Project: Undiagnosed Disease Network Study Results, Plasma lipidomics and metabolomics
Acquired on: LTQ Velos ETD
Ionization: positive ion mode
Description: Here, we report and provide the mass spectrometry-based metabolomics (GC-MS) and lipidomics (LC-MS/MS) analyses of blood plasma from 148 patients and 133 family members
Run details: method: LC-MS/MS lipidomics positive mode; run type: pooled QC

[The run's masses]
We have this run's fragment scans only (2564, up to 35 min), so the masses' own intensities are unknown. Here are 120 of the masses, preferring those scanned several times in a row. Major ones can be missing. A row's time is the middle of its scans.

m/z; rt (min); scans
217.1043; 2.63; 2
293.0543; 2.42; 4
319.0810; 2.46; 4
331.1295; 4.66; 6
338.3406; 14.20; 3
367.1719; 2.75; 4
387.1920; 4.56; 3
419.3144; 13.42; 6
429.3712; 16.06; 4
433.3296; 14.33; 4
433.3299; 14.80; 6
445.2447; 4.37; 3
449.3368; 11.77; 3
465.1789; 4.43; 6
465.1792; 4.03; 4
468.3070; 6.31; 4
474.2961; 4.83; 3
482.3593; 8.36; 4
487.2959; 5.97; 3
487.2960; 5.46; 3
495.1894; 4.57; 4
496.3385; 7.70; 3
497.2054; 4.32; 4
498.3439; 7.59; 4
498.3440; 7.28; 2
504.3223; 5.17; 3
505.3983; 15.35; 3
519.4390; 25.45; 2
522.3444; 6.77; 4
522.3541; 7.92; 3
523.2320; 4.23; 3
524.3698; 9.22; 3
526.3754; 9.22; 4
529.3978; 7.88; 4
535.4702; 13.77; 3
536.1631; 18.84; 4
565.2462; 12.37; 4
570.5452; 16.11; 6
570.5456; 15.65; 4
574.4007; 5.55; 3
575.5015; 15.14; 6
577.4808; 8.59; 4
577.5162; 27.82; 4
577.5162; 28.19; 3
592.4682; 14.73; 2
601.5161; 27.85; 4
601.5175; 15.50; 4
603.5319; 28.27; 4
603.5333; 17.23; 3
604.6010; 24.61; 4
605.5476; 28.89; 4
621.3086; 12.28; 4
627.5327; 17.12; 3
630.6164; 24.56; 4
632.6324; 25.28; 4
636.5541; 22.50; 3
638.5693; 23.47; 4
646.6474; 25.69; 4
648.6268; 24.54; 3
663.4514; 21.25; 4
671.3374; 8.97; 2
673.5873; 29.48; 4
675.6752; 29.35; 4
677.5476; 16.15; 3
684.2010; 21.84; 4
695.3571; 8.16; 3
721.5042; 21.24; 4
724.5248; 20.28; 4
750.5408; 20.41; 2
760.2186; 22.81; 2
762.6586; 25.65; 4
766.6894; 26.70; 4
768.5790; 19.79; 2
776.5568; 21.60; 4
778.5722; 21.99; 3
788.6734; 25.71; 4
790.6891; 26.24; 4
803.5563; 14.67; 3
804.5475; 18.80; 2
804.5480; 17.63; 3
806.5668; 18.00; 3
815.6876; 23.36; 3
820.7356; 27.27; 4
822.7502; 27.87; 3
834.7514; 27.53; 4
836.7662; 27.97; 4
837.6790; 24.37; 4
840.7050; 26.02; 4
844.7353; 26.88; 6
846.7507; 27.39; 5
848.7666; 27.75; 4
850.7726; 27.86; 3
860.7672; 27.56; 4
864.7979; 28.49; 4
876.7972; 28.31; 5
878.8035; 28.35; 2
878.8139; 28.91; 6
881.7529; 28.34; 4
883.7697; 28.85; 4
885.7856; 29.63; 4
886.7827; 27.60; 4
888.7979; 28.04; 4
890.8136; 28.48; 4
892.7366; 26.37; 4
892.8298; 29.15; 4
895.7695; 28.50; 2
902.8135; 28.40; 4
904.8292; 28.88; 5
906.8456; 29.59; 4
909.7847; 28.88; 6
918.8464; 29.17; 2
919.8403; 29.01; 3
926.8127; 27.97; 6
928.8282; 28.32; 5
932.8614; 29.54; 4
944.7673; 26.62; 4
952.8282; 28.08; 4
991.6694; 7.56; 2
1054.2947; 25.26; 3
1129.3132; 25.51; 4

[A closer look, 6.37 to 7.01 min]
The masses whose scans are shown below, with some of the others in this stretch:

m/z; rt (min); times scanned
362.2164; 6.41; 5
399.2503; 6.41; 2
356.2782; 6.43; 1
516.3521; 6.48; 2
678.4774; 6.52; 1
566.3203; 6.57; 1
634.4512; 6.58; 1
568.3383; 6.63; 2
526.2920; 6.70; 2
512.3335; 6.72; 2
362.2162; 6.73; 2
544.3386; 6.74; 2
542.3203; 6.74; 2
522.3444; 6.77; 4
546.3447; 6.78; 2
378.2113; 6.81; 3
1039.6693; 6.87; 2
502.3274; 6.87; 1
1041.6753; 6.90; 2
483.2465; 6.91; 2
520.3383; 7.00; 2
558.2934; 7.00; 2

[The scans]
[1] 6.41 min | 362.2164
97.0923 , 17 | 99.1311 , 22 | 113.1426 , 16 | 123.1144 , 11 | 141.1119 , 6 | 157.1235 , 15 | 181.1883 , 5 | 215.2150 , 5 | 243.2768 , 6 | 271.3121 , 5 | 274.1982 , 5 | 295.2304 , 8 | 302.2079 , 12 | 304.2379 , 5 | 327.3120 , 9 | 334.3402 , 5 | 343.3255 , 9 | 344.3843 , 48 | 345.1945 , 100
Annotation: Composition C17H32NO7+; not identified further. This scan alone may not settle the call.

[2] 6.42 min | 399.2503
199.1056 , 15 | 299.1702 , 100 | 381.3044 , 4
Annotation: Composition C18H40O7P+; not identified further. This scan alone may not settle the call. Some main peaks are unassigned, so the spectrum may be mixed.

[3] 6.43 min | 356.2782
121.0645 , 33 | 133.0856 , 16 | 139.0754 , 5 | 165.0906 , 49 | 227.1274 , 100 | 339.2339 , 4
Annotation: Composition C20H38NO4+; not identified further. (p = 1.00).
Assigned peaks: 227.1274 = C12H19O4+; 165.0906 = C10H13O2+; 139.0754 = C8H11O2+; 121.0645 = C8H9O+

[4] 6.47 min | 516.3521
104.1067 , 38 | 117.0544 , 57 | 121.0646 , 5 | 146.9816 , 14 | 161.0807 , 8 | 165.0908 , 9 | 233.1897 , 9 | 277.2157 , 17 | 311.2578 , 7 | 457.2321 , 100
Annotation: Composition C27H50NO8+; not identified further. Some main peaks are unassigned, so the spectrum may be mixed.

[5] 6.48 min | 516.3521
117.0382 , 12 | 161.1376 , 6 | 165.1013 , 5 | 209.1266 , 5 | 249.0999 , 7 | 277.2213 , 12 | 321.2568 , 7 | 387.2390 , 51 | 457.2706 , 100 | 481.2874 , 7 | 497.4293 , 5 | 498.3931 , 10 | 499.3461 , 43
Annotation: Composition C27H50NO8+; not identified further. This scan alone may not settle the call.

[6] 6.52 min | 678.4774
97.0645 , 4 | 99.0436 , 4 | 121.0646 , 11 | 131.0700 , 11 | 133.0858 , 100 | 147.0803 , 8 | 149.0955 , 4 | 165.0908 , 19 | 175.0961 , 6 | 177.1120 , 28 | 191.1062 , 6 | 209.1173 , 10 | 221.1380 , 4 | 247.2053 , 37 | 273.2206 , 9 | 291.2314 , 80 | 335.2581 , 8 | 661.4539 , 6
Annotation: Tentatively CCCCCCCCCc1ccc(OCCOCCOCCOCCOCCOCCOCCOCCOCCOCCO)cc1 or a related isomer (C35H64O11, [M+NH4]+). (p = 0.53).
Assigned peaks: 335.2581 = C21H35O3+; 291.2314 = C19H31O2+; 273.2206 = C19H29O+; 247.2053 = C17H27O+; 221.1380 = C10H21O5+; 209.1173 = C12H17O3+; 191.1062 = C12H15O2+; 177.1120 = C8H17O4+; 175.0961 = C8H15O4+; 165.0908 = C10H13O2+; 149.0955 = C10H13O+; 147.0803 = C10H11O+; 133.0858 = C6H13O3+; 131.0700 = C6H11O3+; 121.0646 = C8H9O+; 99.0436 = C5H7O2+; 97.0645 = C6H9O+
Candidates for C35H64O11 [M+NH4]+, with the chance of each: CCCCCCCCCc1ccc(OCCOCCOCCOCCOCCOCCOCCOCCOCCOCCO)cc1, p=34%; CC(C)CC(C)CC(C)c1ccc(OCCOCCOCCOCCOCCOCCOCCOCCOCCOCCO)cc1, p=6%; CCC(C)CCC(CC)c1ccc(OCCOCCOCCOCCOCCOCCOCCOCCOCCOCCO)cc1, p=6%; CCCCCCC(C)(C)c1ccc(OCCOCCOCCOCCOCCOCCOCCOCCOCCOCCO)cc1, p=4%; CC(C)CCCCCCc1ccc(OCCOCCOCCOCCOCCOCCOCCOCCOCCOCCO)cc1, p=3%; other, p=47%

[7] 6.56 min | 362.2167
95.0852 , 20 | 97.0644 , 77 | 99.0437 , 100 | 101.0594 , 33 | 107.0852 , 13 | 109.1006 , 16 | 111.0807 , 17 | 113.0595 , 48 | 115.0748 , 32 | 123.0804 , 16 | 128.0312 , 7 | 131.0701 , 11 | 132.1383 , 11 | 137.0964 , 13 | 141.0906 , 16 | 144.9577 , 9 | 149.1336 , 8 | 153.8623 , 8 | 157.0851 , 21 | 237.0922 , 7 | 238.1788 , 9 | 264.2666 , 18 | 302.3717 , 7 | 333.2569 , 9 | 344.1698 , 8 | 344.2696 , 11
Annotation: C17H32NO7+; most likely C17H28O7 as [M+NH4]+. No structure assigned. (p = 0.79).
Assigned peaks: 238.1788 = C14H24NO2+; 157.0851 = C8H13O3+; 141.0906 = C8H13O2+; 137.0964 = C9H13O+; 131.0701 = C6H11O3+; 123.0804 = C8H11O+; 115.0748 = C6H11O2+; 113.0595 = C6H9O2+; 111.0807 = C7H11O+; 109.1006 = C8H13+; 107.0852 = C8H11+; 101.0594 = C5H9O2+; 99.0437 = C5H7O2+; 97.0644 = C6H9O+; 95.0852 = C7H11+

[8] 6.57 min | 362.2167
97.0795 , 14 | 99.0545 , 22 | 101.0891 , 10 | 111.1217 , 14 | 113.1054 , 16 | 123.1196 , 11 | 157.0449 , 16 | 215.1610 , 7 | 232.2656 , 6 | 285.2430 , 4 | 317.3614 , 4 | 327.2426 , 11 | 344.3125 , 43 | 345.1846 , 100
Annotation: Composition C17H32NO7+; not identified further. This scan alone may not settle the call.

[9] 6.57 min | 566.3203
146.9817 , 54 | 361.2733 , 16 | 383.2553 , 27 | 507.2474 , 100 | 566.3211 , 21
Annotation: Probably LPC 20:4, C28H50NO7P, as [M+Na]+. (p = 0.85).
Assigned peaks: 566.3211 = precursor; 507.2474 = C25H41NaO7P+; 361.2733 = C23H37O3+; 146.9817 = C2H5NaO4P+

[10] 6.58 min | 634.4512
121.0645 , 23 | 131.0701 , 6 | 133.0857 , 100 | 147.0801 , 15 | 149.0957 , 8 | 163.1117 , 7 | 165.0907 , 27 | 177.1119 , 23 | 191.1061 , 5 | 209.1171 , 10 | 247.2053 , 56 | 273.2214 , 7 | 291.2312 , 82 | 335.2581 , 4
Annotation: Tentatively Nonoxynol-9, CCCCCCCCCc1ccc(OCCOCCOCCOCCOCCOCCOCCOCCOCCO)cc1 (C33H60O10, [M+NH4]+). (p = 0.52).
Assigned peaks: 335.2581 = C21H35O3+; 291.2312 = C19H31O2+; 273.2214 = C19H29O+; 247.2053 = C17H27O+; 209.1171 = C12H17O3+; 191.1061 = C12H15O2+; 177.1119 = C8H17O4+; 165.0907 = C10H13O2+; 163.1117 = C11H15O+; 149.0957 = C10H13O+; 147.0801 = C10H11O+; 133.0857 = C6H13O3+; 131.0701 = C6H11O3+; 121.0645 = C8H9O+
Candidates for C33H60O10 [M+NH4]+, with the chance of each: Nonoxynol-9, CCCCCCCCCc1ccc(OCCOCCOCCOCCOCCOCCOCCOCCOCCO)cc1, p=52%; CCC(C)CCC(CC)c1ccc(OCCOCCOCCOCCOCCOCCOCCOCCOCCO)cc1, p=7%; CCC(C)CC(C)(CC)c1ccc(OCCOCCOCCOCCOCCOCCOCCOCCOCCO)cc1, p=6%; CCCCCCC(C)(C)c1ccc(OCCOCCOCCOCCOCCOCCOCCOCCOCCO)cc1, p=5%; other, p=30%

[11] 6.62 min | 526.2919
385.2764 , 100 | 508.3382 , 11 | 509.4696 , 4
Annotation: Best ion formula, uncertain: C27H45NO7P+. This scan alone may not settle the call.

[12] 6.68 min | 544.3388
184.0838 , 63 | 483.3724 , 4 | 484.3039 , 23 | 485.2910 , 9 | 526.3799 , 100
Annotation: Best ion formula, uncertain: C28H51NO7P+. This scan alone may not settle the call. Some main peaks are unassigned, so the spectrum may be mixed.

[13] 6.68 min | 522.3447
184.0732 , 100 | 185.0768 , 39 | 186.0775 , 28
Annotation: Best ion formula, uncertain: C26H51NO7P+. The selected precursor is its M+2 isotope peak. (p = 0.57)

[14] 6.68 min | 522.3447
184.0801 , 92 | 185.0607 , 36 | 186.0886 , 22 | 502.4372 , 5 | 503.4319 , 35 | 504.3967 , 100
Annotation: Best ion formula, uncertain: C26H51NO7P+. The selected precursor is its M+2 isotope peak.

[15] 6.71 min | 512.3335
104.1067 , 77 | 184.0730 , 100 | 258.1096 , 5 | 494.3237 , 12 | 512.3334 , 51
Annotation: A weak lead: LPC 16:0;O, C24H50NO8P, [M+H]+. (p = 0.97).
Assigned peaks: 512.3334 = precursor; 494.3237 = C24H49NO7P+; 258.1096 = C8H21NO6P+; 184.0730 = C5H15NO4P+; 104.1067 = C5H14NO+

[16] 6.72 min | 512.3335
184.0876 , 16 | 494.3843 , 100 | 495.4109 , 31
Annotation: Composition C24H51NO8P+; not identified further. This scan alone may not settle the call. Some main peaks are unassigned, so the spectrum may be mixed.

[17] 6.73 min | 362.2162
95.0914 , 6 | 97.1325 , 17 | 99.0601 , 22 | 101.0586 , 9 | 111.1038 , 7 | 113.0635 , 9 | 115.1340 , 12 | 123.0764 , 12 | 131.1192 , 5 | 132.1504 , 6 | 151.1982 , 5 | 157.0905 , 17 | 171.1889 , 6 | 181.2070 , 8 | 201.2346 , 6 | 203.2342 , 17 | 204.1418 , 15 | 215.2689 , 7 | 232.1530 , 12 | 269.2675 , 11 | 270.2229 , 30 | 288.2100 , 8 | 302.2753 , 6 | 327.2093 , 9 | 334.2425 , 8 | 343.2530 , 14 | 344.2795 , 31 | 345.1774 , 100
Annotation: Composition C17H32NO7+; not identified further. This scan alone may not settle the call.

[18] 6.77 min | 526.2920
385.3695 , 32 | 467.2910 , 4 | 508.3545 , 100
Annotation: Best ion formula, uncertain: C30H36N7O2+. This scan alone may not settle the call.

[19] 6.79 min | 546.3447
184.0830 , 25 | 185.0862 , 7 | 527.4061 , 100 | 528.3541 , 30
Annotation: Best ion formula, uncertain: C28H51NO7P+. The selected precursor is its M+2 isotope peak.

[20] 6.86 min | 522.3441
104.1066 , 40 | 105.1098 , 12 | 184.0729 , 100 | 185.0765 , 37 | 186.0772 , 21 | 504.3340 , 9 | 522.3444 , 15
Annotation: Best ion formula, uncertain: C26H51NO7P+. The selected precursor is its M+2 isotope peak. (p = 0.56)

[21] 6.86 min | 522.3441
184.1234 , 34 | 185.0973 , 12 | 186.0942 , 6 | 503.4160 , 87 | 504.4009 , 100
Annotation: Best ion formula, uncertain: C26H51NO7P+. The selected precursor is its M+2 isotope peak.

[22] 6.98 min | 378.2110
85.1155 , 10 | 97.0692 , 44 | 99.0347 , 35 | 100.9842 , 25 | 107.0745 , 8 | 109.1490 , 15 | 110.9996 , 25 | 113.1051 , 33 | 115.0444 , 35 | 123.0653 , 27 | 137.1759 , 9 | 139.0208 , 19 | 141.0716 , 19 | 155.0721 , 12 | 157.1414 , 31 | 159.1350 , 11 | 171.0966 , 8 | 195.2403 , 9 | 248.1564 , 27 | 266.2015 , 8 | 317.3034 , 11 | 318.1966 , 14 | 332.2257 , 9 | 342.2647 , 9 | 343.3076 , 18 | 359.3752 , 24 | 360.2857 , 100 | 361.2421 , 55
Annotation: Best ion formula, uncertain: C17H32NO8+. This scan alone may not settle the call. Some main peaks are unassigned, so the spectrum may be mixed.

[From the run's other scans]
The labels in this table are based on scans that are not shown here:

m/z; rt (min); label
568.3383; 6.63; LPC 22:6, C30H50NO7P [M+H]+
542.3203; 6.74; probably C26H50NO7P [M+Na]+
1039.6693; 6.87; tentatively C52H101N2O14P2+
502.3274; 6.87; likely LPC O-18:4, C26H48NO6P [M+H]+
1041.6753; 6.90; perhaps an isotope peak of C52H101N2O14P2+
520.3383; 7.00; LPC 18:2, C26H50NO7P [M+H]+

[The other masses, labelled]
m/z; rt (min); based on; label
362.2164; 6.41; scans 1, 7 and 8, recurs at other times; probably C17H28O7 [M+NH4]+ (perhaps background, or a peak's tail)
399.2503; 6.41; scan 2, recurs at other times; probably C18H40O7P+ (the spectrum may be mixed) (perhaps background, or a peak's tail)
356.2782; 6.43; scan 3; C20H38NO4+
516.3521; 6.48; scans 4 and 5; probably C27H50NO8+ (the spectrum may be mixed)
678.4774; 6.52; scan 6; tentatively CCCCCCCCCc1ccc(OCCOCCOCCOCCOCCOCCOCCOCCOCCOCCO)cc1 or an isomer, C35H64O11 [M+NH4]+, usually a lab contaminant
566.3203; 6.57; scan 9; likely LPC 20:4, C28H50NO7P [M+Na]+
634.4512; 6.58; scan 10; tentatively Nonoxynol-9, C33H60O10 [M+NH4]+, usually a lab contaminant
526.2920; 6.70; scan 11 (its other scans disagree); tentatively C27H45NO7P+
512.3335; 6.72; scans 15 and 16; tentatively LPC 16:0;O, C24H50NO8P [M+H]+
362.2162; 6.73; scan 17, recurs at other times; probably C17H32NO7+ (perhaps background, or a peak's tail)
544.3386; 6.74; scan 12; tentatively C28H51NO7P+ (the spectrum may be mixed)
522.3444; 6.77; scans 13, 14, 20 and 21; perhaps an isotope peak of C26H51NO7P+
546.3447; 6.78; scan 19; perhaps an isotope peak of C28H51NO7P+
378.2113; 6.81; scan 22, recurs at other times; tentatively C17H32NO8+ (the spectrum may be mixed) (perhaps background, or a peak's tail)
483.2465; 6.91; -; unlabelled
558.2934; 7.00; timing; probably [M+K]+ of the molecule that gives 520.3383 (LPC 18:2)

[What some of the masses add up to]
- At 7.00 min, 2 masses probably come from one molecule, LPC 18:2 (C26H50NO7P): 520.3383 [M+H]+ and 558.2934 [M+K]+.